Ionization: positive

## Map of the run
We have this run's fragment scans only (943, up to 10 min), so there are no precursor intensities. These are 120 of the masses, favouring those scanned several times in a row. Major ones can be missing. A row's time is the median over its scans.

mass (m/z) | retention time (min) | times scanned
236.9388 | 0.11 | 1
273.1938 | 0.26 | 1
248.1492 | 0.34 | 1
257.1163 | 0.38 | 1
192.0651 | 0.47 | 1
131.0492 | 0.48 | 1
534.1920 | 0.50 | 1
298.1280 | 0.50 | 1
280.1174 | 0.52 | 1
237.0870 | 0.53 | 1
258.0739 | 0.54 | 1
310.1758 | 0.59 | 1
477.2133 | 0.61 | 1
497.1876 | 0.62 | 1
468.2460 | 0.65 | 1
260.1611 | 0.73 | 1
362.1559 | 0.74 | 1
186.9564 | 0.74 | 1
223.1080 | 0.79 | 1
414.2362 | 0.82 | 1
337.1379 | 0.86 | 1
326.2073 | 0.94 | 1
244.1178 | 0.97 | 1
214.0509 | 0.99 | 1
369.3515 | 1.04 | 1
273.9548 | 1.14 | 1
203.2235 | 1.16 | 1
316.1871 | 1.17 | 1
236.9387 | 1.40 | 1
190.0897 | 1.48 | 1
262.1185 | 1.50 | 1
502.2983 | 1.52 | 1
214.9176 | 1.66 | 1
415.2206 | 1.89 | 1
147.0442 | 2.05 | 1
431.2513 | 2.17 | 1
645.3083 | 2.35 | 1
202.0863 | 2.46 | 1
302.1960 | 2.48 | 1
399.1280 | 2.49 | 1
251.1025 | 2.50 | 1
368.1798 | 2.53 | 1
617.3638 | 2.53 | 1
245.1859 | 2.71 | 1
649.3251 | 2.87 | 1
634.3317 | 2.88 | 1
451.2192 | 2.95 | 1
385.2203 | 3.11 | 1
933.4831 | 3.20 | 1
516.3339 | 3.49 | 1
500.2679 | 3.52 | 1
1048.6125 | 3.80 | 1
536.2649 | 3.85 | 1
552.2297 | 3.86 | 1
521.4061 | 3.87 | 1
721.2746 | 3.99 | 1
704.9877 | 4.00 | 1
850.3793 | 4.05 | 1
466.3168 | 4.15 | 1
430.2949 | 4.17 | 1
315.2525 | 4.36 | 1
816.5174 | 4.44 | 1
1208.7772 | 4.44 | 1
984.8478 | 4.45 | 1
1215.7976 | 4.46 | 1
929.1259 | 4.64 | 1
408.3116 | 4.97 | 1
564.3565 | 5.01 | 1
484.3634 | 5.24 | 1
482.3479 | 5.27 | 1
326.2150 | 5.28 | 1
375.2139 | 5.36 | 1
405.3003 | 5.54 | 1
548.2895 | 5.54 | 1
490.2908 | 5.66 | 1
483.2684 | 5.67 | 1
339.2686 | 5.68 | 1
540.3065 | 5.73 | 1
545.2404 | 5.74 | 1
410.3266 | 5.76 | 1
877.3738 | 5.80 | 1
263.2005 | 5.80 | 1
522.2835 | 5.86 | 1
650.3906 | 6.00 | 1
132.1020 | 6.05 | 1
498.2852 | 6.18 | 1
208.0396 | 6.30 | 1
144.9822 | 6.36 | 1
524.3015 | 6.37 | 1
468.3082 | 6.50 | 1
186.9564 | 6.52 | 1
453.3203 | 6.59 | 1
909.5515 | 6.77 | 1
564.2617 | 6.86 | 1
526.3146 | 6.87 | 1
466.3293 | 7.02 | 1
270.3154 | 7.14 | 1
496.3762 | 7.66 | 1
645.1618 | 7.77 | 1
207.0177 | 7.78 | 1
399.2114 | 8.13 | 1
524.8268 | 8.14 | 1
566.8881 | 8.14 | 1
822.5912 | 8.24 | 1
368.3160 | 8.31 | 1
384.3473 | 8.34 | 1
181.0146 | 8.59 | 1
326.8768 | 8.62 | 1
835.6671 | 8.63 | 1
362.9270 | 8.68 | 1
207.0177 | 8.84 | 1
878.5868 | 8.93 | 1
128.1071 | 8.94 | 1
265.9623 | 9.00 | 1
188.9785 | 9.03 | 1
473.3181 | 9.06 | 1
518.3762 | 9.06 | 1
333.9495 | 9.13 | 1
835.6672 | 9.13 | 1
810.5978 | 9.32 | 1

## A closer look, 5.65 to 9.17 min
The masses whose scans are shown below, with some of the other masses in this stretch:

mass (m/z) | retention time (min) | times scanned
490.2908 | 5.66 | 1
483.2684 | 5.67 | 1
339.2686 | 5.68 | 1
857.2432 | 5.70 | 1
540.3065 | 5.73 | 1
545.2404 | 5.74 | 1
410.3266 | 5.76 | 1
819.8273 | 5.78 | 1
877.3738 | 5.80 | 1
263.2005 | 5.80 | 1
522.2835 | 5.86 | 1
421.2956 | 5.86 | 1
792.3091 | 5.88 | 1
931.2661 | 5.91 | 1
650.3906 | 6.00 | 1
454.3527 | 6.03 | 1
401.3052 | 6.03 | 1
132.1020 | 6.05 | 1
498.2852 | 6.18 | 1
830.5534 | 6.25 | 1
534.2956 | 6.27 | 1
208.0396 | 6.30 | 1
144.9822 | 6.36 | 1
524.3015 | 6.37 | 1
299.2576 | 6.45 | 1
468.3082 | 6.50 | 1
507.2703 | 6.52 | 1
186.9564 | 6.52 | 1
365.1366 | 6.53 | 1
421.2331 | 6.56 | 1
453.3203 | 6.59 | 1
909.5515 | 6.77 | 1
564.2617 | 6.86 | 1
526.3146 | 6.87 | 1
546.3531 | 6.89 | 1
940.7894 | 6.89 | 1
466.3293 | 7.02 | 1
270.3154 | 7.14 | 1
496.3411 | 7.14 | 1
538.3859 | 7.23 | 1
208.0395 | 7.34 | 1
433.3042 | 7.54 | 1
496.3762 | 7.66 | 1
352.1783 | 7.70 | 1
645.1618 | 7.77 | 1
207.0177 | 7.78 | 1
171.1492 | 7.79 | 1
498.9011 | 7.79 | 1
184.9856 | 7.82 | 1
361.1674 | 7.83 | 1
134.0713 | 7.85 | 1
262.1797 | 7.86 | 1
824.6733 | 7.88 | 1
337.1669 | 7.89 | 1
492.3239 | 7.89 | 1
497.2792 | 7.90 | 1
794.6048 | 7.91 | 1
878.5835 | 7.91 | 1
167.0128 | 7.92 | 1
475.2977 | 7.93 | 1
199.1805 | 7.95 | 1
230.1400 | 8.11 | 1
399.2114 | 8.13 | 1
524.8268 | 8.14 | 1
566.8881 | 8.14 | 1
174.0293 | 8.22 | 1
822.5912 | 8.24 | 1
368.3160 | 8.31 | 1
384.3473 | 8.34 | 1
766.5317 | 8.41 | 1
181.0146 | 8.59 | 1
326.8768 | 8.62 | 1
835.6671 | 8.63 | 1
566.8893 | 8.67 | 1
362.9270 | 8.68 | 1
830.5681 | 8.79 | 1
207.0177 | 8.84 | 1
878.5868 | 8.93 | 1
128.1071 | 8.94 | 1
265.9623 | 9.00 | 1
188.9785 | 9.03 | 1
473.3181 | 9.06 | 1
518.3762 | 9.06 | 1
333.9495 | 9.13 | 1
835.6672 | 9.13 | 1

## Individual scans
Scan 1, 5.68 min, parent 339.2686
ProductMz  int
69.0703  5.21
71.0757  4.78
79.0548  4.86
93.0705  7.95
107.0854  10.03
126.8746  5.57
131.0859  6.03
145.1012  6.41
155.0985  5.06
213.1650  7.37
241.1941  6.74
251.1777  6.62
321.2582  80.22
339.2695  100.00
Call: Composition C24H35O+; not identified further. Confidence 0.93.
Peak formulas, by exact mass: 69.0703 = C5H9+; 79.0548 = C6H7+; 93.0705 = C7H9+; 107.0854 = C8H11+; 131.0859 = C10H11+; 145.1012 = C11H13+; 213.1650 = C16H21+; 321.2582 = C24H33+ (H2O lost); 339.2695 = C24H35O+ precursor

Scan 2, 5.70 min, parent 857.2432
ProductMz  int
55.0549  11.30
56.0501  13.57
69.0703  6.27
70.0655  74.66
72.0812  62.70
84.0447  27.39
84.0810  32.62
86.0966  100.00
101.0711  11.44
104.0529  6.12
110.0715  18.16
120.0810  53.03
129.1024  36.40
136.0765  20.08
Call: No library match. No formula scored well. Low-mass fragments fit 136.0765 C8H10NO+, 129.1024 C6H13N2O+, 120.0810 C8H10N+, 110.0715 C5H8N3+, 101.0711 C4H9N2O+, 86.0966 C5H12N+, 84.0810 C5H10N+, 84.0447 C4H6NO+, 72.0812 C4H10N+, 70.0655 C4H8N+, 69.0703 C5H9+, 56.0501 C3H6N+, 55.0549 C4H7+. Often a marker: 136.0765 (tyrosine immonium), 120.0810 (phenylalanine immonium), 110.0715 (histidine immonium); isomers are possible.

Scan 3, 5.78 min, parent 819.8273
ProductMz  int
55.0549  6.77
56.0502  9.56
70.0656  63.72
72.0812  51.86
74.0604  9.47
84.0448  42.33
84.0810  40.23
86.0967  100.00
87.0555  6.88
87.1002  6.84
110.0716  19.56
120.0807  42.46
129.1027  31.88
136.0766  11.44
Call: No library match. No formula scored well. Low-mass fragments fit 136.0766 C8H10NO+, 129.1027 C6H13N2O+, 120.0807 C8H10N+, 87.0555 C3H7N2O+, 86.0967 C5H12N+, 84.0810 C5H10N+, 84.0448 C4H6NO+, 74.0604 C3H8NO+, 72.0812 C4H10N+, 70.0656 C4H8N+, 56.0502 C3H6N+, 55.0549 C4H7+. Often a marker: 120.0807 (phenylalanine immonium), 86.0967 (leucine or isoleucine immonium), 84.0810 (lysine or pipecolate immonium); isomers are possible.

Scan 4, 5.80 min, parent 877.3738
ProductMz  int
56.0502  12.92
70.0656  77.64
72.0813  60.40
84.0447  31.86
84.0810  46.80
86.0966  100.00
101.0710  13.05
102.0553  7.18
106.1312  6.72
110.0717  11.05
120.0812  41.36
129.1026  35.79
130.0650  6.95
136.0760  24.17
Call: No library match. No formula scored well. Low-mass fragments fit 136.0760 C8H10NO+, 130.0650 C9H8N+, 129.1026 C6H13N2O+, 120.0812 C8H10N+, 102.0553 C4H8NO2+, 101.0710 C4H9N2O+, 86.0966 C5H12N+, 84.0810 C5H10N+, 84.0447 C4H6NO+, 72.0813 C4H10N+, 70.0656 C4H8N+, 56.0502 C3H6N+. Often a marker: 136.0760 (tyrosine immonium), 120.0812 (phenylalanine immonium), 86.0966 (leucine or isoleucine immonium); isomers are possible.

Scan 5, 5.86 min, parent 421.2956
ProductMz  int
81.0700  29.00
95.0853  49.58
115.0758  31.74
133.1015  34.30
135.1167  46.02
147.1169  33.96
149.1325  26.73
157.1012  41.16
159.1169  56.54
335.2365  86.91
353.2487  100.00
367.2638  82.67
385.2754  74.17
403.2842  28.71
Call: Ion C25H41O5+, likely [M+H]+ of C25H40O5; structure open. Confidence 0.96.
Chance of each structure for C25H40O5 [M+H]+: 9% COC(=O)CCC(C)C1CCC2C3C(=O)C(O)C4CC(O)CCC4(C)C3CCC12C (in silico); 8% COC(=O)CCC(C)C1CCC2C3OC(=O)CC4CC(O)CCC4(C)C3CCC12C; 5% COC(=O)CCC(C)C1CCC2C3C(CCC12C)C1(C)CCC(O)CC1(O)C3C=O; 3% COC(=O)CCC(C)C1CCC2C3CCC4CC(O)CCC4(C)C3C(O)C(=O)C12C; 3% COC(=O)CCC(C)C1CCC2C3CC(=O)OC4CC(O)CCC4(C)C3CCC12C; 72% something else
Peak formulas, by exact mass: 81.0700 = C6H9+; 95.0853 = C7H11+; 115.0758 = C6H11O2+; 133.1015 = C10H13+; 135.1167 = C10H15+; 147.1169 = C11H15+; 149.1325 = C11H17+; 157.1012 = C12H13+; 159.1169 = C12H15+; 335.2365 = C24H31O+; 353.2487 = C24H33O2+; 367.2638 = C25H35O2+ (3 H2O lost); 385.2754 = C25H37O3+ (2 H2O lost); 403.2842 = C25H39O4+ (H2O lost)

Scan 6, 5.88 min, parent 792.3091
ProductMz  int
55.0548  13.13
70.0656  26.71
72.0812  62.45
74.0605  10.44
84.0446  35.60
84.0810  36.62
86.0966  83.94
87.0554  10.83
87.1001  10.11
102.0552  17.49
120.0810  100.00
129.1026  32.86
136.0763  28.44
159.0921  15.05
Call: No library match. No formula scored well. Low-mass fragments fit 159.0921 C10H11N2+, 136.0763 C8H10NO+, 129.1026 C6H13N2O+, 120.0810 C8H10N+, 102.0552 C4H8NO2+, 87.0554 C3H7N2O+, 86.0966 C5H12N+, 84.0810 C5H10N+, 84.0446 C4H6NO+, 74.0605 C3H8NO+, 72.0812 C4H10N+, 70.0656 C4H8N+, 55.0548 C4H7+. Often a marker: 159.0921 (tryptophan immonium), 136.0763 (tyrosine immonium), 120.0810 (phenylalanine immonium); isomers are possible.

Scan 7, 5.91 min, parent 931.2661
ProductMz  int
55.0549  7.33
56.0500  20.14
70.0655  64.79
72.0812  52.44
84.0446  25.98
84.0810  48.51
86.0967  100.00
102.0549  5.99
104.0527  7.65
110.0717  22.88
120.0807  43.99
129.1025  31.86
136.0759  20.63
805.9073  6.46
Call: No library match. No formula scored well. Low-mass fragments fit 136.0759 C8H10NO+, 129.1025 C6H13N2O+, 120.0807 C8H10N+, 102.0549 C4H8NO2+, 86.0967 C5H12N+, 84.0810 C5H10N+, 84.0446 C4H6NO+, 72.0812 C4H10N+, 70.0655 C4H8N+, 56.0500 C3H6N+, 55.0549 C4H7+. Often a marker: 136.0759 (tyrosine immonium), 120.0807 (phenylalanine immonium), 86.0967 (leucine or isoleucine immonium); isomers are possible.

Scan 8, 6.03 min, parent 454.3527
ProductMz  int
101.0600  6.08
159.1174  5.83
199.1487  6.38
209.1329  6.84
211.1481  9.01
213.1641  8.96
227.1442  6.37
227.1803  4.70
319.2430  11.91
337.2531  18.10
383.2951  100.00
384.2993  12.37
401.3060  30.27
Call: [M+NH4]+ of C26H44O5; probably CCOC(=O)CCC(C)C1CCC2C3C(O)CC4CC(O)CCC4(C)C3CC(O)C12C or a near isomer. Confidence 0.86.
Chance of each structure for C26H44O5 [M+NH4]+: 48% CCOC(=O)CCC(C)C1CCC2C3C(O)CC4CC(O)CCC4(C)C3CC(O)C12C; 5% CCOC(=O)CCC(C)C1CCC2C3C(O)C(O)C4CC(O)CCC4(C)C3CCC12C; 4% CCC1C(O)C2C(CCC3(C)C2CC(O)C3C(C)CCC(=O)O)C2(C)CCC(O)CC12; 4% CCC1(O)CC2CC(O)CCC2(C)C2CC(O)C3(C)C(C(C)CCC(=O)O)CCC3C21; 39% something else
Peak formulas, by exact mass: 101.0600 = C5H9O2+; 159.1174 = C12H15+; 199.1487 = C15H19+; 209.1329 = C16H17+; 211.1481 = C16H19+; 213.1641 = C16H21+; 227.1442 = C16H19O+; 227.1803 = C17H23+; 337.2531 = C24H33O+; 383.2951 = C26H39O2+; 401.3060 = C26H41O3+ (2 H2O + NH3 lost)

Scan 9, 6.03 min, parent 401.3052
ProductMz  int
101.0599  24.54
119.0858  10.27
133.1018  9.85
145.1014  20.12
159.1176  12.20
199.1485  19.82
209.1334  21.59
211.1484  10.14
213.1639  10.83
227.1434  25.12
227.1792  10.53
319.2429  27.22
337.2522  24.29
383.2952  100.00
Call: Appears at about the same time as scan 8, and together they fit one molecule, C26H44O5, as [M+NH4]+ there and [M+H-2H2O]+ here. The ion is then C26H41O3+.
Peak formulas, by exact mass: 101.0599 = C5H9O2+; 119.0858 = C9H11+; 133.1018 = C10H13+; 145.1014 = C11H13+; 159.1176 = C12H15+; 199.1485 = C15H19+; 209.1334 = C16H17+; 211.1484 = C16H19+; 213.1639 = C16H21+; 227.1434 = C16H19O+; 227.1792 = C17H23+; 319.2429 = C24H31+; 337.2522 = C24H33O+; 383.2952 = C26H39O2+ (H2O lost)

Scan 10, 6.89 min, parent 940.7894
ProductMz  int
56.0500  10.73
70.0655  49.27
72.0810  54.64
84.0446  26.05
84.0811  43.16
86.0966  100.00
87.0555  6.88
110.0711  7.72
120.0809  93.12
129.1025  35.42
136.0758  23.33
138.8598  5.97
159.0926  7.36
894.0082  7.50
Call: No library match. No formula scored well. Low-mass fragments fit 136.0758 C8H10NO+, 129.1025 C6H13N2O+, 120.0809 C8H10N+, 110.0711 C5H8N3+, 87.0555 C3H7N2O+, 86.0966 C5H12N+, 84.0811 C5H10N+, 84.0446 C4H6NO+, 72.0810 C4H10N+, 70.0655 C4H8N+, 56.0500 C3H6N+. Often a marker: 136.0758 (tyrosine immonium), 120.0809 (phenylalanine immonium), 86.0966 (leucine or isoleucine immonium); isomers are possible.

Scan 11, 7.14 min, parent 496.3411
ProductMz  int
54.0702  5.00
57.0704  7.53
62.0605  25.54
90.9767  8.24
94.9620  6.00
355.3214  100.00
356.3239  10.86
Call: Level 3: LPE 19:0 | C24H50NO7P | [M+H]+. Branching and the place of the chain on the backbone are not determined.
Peak formulas, by exact mass: 57.0704 = C4H9+; 62.0605 = C2H8NO+; 355.3214 = C22H43O3+

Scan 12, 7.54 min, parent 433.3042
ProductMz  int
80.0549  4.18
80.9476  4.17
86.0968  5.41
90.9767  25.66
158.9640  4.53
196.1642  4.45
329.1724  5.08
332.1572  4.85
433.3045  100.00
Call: Composition C23H42N2NaO4+; not identified further. Another ion of the same compound would help confirm this.

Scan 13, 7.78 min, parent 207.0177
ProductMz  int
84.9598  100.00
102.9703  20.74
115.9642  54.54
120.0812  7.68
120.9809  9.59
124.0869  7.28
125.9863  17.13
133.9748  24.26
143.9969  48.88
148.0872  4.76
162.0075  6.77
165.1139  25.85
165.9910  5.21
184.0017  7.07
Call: Likely inorganic or metal-containing ion. Confidence 0.80.

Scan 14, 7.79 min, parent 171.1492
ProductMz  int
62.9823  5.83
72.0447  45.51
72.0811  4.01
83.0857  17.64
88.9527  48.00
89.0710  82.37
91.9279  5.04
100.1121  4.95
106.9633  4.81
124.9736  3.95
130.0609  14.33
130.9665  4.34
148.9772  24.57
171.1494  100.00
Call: Ion C9H19N2O+, likely [M+H]+ of C9H18N2O; structure open. Confidence 0.87.
Chance of each structure for C9H18N2O [M+H]+: 31% 3-Cyclohexyl-1,1-dimethylurea, CN(C)C(=O)NC1CCCCC1; 4% 1-Cyclohexyl-3-ethylurea, CCNC(=O)NC1CCCCC1; 65% something else
Peak formulas, by exact mass: 72.0447 = C3H6NO+ (C6H13N lost); 72.0811 = C4H10N+ (C5H9NO lost); 83.0857 = C6H11+ (C3H8N2O lost); 89.0710 = C3H9N2O+ (C6H10 lost); 100.1121 = C6H14N+ (C3H5NO lost); 171.1494 = C9H19N2O+ precursor

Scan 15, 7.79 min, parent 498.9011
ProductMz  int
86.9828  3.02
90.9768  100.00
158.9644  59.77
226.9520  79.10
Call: Likely salt cluster ion. Confidence 0.96.

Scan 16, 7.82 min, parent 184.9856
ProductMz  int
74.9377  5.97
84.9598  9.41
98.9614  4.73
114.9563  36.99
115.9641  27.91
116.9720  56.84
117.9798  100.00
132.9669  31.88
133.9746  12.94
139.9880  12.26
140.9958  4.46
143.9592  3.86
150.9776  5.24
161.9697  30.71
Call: Likely inorganic or metal-containing ion. Confidence 0.80.

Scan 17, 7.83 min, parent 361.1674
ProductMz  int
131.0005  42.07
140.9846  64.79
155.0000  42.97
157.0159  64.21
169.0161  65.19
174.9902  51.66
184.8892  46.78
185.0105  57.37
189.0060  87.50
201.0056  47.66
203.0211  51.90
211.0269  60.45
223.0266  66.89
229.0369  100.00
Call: Likely metal adduct ion. Confidence 0.87.

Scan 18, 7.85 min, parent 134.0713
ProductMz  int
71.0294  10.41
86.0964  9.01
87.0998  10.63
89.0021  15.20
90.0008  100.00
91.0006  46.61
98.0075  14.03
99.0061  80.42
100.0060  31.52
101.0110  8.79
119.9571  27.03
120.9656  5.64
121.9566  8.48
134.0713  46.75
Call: Best ion formula, uncertain: C7H8N3+. May be an in-source fragment. Some main peaks are unassigned, so the spectrum may be mixed.

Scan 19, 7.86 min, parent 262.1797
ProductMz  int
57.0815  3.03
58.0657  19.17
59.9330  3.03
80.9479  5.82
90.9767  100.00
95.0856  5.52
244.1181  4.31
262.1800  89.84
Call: Best ion formula, uncertain: C16H24NO2+. This scan alone may not settle the call.

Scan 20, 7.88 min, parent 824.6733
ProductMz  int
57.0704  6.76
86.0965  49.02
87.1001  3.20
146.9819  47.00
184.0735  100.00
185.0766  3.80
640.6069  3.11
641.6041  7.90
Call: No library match. No formula scored well. Low-mass fragments fit 86.0965 C5H12N+, 57.0704 C4H9+.

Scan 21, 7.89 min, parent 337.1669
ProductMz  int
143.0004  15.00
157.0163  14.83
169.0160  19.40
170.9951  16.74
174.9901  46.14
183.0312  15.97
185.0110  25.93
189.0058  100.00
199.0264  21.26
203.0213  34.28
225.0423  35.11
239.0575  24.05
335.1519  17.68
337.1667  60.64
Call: Likely metal adduct ion. Confidence 0.88.

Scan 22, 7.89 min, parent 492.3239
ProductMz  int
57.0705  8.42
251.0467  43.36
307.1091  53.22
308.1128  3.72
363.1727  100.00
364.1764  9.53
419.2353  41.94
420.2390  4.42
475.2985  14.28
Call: [M+NH4]+ of C28H43O4P; best candidate, uncertain: bis(2,4-ditert-butylphenyl) hydrogen phosphate, CC(C)(C)c1ccc(OP(=O)(O)Oc2ccc(C(C)(C)C)cc2C(C)(C)C)c(C(C)(C)C)c1. Confidence 0.64.
Chance of each structure for C28H43O4P [M+NH4]+: 64% bis(2,4-ditert-butylphenyl) hydrogen phosphate, CC(C)(C)c1ccc(OP(=O)(O)Oc2ccc(C(C)(C)C)cc2C(C)(C)C)c(C(C)(C)C)c1; 4% bis(2,6-ditert-butylphenyl) hydrogen phosphate, CC(C)(C)c1cccc(C(C)(C)C)c1OP(=O)(O)Oc1c(C(C)(C)C)cccc1C(C)(C)C; 3% bis(3,5-ditert-butylphenyl) hydrogen phosphate, CC(C)(C)c1cc(OP(=O)(O)Oc2cc(C(C)(C)C)cc(C(C)(C)C)c2)cc(C(C)(C)C)c1; 29% something else
Peak formulas, by exact mass: 57.0705 = C4H9+; 251.0467 = C12H12O4P+; 307.1091 = C16H20O4P+; 363.1727 = C20H28O4P+; 419.2353 = C24H36O4P+ (C4H11N lost); 475.2985 = C28H44O4P+ (NH3 lost)

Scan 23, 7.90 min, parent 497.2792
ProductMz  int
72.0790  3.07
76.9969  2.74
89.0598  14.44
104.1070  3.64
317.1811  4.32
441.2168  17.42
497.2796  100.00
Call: Elutes with scan 22, and the two masses fit one molecule, C28H43O4P, as [M+NH4]+ there and [M+Na]+ here. So this ion is probably C28H43NaO4P+.

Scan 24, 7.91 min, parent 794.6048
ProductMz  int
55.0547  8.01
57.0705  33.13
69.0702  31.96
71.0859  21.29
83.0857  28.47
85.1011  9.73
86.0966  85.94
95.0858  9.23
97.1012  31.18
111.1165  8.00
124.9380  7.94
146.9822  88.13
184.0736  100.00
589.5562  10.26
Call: Ion C46H85NO7P+, likely [M+H]+ of C46H84NO7P; structure open. Confidence 0.90. Class: Glycerophospholipids. This scan alone may not settle the call.
Peak formulas, by exact mass: 55.0547 = C4H7+; 57.0705 = C4H9+; 69.0702 = C5H9+; 71.0859 = C5H11+; 83.0857 = C6H11+; 85.1011 = C6H13+; 86.0966 = C5H12N+; 95.0858 = C7H11+; 97.1012 = C7H13+; 111.1165 = C8H15+; 184.0736 = C5H15NO4P+; 589.5562 = C39H73O3+

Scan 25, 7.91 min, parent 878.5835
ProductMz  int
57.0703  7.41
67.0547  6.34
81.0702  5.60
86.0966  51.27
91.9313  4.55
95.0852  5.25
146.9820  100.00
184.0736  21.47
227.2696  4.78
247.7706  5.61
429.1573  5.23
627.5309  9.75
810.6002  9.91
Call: Best ion formula, uncertain: C47H86NNaO10P+. Another ion of the same compound would help confirm this. Confidence 0.66.
Peak formulas, by exact mass: 57.0703 = C4H9+; 67.0547 = C5H7+; 81.0702 = C6H9+; 86.0966 = C5H12N+; 95.0852 = C7H11+; 146.9820 = C2H5NaO4P+; 627.5309 = C39H72NaO4+

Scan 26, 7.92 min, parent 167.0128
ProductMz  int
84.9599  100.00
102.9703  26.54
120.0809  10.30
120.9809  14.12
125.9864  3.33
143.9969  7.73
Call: Likely inorganic or metal-containing ion. Confidence 0.80.

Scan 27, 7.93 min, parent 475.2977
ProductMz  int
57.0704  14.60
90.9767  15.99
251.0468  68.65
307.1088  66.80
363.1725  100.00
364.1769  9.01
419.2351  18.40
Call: Appears at about the same time as scan 22, and together they fit one molecule, C28H43O4P, as [M+NH4]+ there and [M+H]+ here. The ion is then C28H44O4P+.
Peak formulas, by exact mass: 57.0704 = C4H9+; 251.0468 = C12H12O4P+; 307.1088 = C16H20O4P+; 363.1725 = C20H28O4P+; 419.2351 = C24H36O4P+ (C4H8 lost)

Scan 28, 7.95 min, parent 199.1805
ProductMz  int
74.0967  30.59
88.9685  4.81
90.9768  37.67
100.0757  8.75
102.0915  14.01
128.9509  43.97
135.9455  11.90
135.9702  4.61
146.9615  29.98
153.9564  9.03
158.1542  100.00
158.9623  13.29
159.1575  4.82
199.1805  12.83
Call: Best ion formula, uncertain: C11H23N2O+. Confidence 0.64.
Peak formulas, by exact mass: 74.0967 = C4H12N+; 100.0757 = C5H10NO+ (C6H13N lost); 102.0915 = C5H12NO+ (C6H11N lost); 158.1542 = C9H20NO+ (C2H3N lost); 199.1805 = C11H23N2O+ precursor

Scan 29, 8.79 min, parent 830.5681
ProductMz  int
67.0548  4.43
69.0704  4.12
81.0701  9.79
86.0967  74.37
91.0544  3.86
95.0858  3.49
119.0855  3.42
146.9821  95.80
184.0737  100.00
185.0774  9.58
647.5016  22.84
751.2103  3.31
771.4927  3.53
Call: Composition C46H82NNaO8P+; not identified further. Confidence 0.92.
Peak formulas, by exact mass: 67.0548 = C5H7+; 69.0704 = C5H9+; 81.0701 = C6H9+; 86.0967 = C5H12N+; 146.9821 = C2H5NaO4P+

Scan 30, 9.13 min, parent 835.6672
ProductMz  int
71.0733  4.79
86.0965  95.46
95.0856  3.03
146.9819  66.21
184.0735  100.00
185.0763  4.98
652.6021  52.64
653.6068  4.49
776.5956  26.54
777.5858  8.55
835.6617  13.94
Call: Composition C47H93N2NaO6P+; not identified further. Confidence 0.92. Class: Sphingolipids.
Peak formulas, by exact mass: 86.0965 = C5H12N+; 146.9819 = C2H5NaO4P+; 776.5956 = C44H84NNaO6P+ (C3H9N lost); 777.5858 = C43H83N2NaO6P+ (C4H10 lost); 835.6617 = C47H93N2NaO6P+ precursor

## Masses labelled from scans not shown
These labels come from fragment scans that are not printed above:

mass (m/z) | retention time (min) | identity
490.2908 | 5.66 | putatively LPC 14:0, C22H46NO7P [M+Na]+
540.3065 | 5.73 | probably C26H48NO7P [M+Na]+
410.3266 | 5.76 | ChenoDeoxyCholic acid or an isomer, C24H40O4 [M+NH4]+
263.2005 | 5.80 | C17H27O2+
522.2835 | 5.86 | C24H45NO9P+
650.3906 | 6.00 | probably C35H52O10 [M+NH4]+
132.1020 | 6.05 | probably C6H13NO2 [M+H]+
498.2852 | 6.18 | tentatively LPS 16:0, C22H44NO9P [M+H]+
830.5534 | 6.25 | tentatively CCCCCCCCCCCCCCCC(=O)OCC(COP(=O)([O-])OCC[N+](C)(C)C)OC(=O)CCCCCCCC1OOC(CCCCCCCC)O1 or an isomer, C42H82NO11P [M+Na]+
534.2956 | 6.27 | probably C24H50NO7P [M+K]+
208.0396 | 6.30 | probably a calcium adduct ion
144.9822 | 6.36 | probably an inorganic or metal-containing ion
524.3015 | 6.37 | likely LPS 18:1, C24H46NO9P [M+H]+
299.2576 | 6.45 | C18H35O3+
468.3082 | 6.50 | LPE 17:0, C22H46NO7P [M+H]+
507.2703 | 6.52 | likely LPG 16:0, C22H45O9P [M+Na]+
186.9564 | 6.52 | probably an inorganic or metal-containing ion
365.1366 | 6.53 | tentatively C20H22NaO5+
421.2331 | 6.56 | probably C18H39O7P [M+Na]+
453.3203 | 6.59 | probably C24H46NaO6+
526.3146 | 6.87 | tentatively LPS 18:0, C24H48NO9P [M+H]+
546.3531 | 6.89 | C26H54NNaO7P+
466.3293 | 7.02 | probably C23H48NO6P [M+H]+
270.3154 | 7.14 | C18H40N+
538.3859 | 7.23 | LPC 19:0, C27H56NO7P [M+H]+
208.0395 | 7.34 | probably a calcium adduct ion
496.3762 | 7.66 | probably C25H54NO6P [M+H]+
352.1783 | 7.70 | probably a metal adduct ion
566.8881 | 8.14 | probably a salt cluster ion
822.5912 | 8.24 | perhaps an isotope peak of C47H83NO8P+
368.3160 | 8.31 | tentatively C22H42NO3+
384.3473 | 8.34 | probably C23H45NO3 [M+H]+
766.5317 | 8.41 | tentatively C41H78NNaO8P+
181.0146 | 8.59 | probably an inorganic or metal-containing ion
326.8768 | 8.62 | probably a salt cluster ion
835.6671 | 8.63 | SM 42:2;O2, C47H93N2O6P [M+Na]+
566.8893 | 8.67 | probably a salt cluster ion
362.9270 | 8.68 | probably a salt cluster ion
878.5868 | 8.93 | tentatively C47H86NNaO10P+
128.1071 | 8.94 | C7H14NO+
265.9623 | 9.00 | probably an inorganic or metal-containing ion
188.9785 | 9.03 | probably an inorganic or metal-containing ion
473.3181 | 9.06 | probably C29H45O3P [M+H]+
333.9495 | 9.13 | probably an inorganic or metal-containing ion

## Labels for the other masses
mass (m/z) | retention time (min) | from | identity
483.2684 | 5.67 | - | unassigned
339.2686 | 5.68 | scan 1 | C24H35O+
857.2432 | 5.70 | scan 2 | unassigned
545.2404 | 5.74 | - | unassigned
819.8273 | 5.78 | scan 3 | unassigned
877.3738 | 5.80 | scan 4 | unassigned
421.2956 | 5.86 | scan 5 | probably C25H40O5 [M+H]+
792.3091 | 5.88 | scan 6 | unassigned
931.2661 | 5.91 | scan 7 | unassigned
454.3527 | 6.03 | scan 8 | likely CCOC(=O)CCC(C)C1CCC2C3C(O)CC4CC(O)CCC4(C)C3CC(O)C12C or an isomer, C26H44O5 [M+NH4]+
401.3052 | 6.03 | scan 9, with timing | probably [M+H-2H2O]+ of the molecule that gives 454.3527 (C26H44O5)
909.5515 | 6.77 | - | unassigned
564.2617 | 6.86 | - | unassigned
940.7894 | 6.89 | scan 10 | unassigned
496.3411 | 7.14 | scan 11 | LPE 19:0, C24H50NO7P [M+H]+
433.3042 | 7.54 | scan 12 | probably C23H42N2NaO4+
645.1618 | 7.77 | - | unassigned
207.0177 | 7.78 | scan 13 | probably an inorganic or metal-containing ion
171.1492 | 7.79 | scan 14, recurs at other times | probably C9H18N2O [M+H]+ (perhaps background, or a peak's tail)
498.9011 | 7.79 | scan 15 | probably a salt cluster ion
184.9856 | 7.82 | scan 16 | probably an inorganic or metal-containing ion
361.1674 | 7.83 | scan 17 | probably a metal adduct ion
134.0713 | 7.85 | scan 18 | tentatively C7H8N3+ (the spectrum may be mixed)
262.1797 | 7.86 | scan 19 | tentatively C16H24NO2+
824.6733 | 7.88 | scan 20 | unassigned
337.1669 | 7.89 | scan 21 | probably a metal adduct ion
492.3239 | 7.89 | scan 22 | tentatively bis(2,4-ditert-butylphenyl) hydrogen phosphate, C28H43O4P [M+NH4]+, usually a lab contaminant
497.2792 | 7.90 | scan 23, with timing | probably [M+Na]+ of the molecule that gives 492.3239 (C28H43O4P), usually a lab contaminant
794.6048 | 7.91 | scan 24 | probably C46H84NO7P [M+H]+
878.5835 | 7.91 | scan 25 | tentatively C47H86NNaO10P+
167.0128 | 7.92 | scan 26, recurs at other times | probably an inorganic or metal-containing ion (perhaps background, or a peak's tail)
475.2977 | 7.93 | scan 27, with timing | probably [M+H]+ of the molecule that gives 492.3239 (C28H43O4P), usually a lab contaminant
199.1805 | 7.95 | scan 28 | tentatively C11H23N2O+
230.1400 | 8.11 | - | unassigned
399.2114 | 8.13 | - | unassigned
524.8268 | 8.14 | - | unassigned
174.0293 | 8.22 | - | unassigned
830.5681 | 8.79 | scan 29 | C46H82NNaO8P+
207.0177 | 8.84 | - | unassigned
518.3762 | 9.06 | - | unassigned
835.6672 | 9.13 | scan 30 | C47H93N2NaO6P+

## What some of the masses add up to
- At 6.03 min, 2 masses probably come from one molecule, likely CCOC(=O)CCC(C)C1CCC2C3C(O)CC4CC(O)CCC4(C)C3CC(O)C12C or an isomer (C26H44O5): 454.3527 [M+NH4]+ and 401.3052 [M+H-2H2O]+.
- At 7.89 min, 3 masses probably come from one molecule, tentatively bis(2,4-ditert-butylphenyl) hydrogen phosphate (C28H43O4P), usually a lab contaminant: 492.3239 [M+NH4]+, 475.2977 [M+H]+ and 497.2792 [M+Na]+.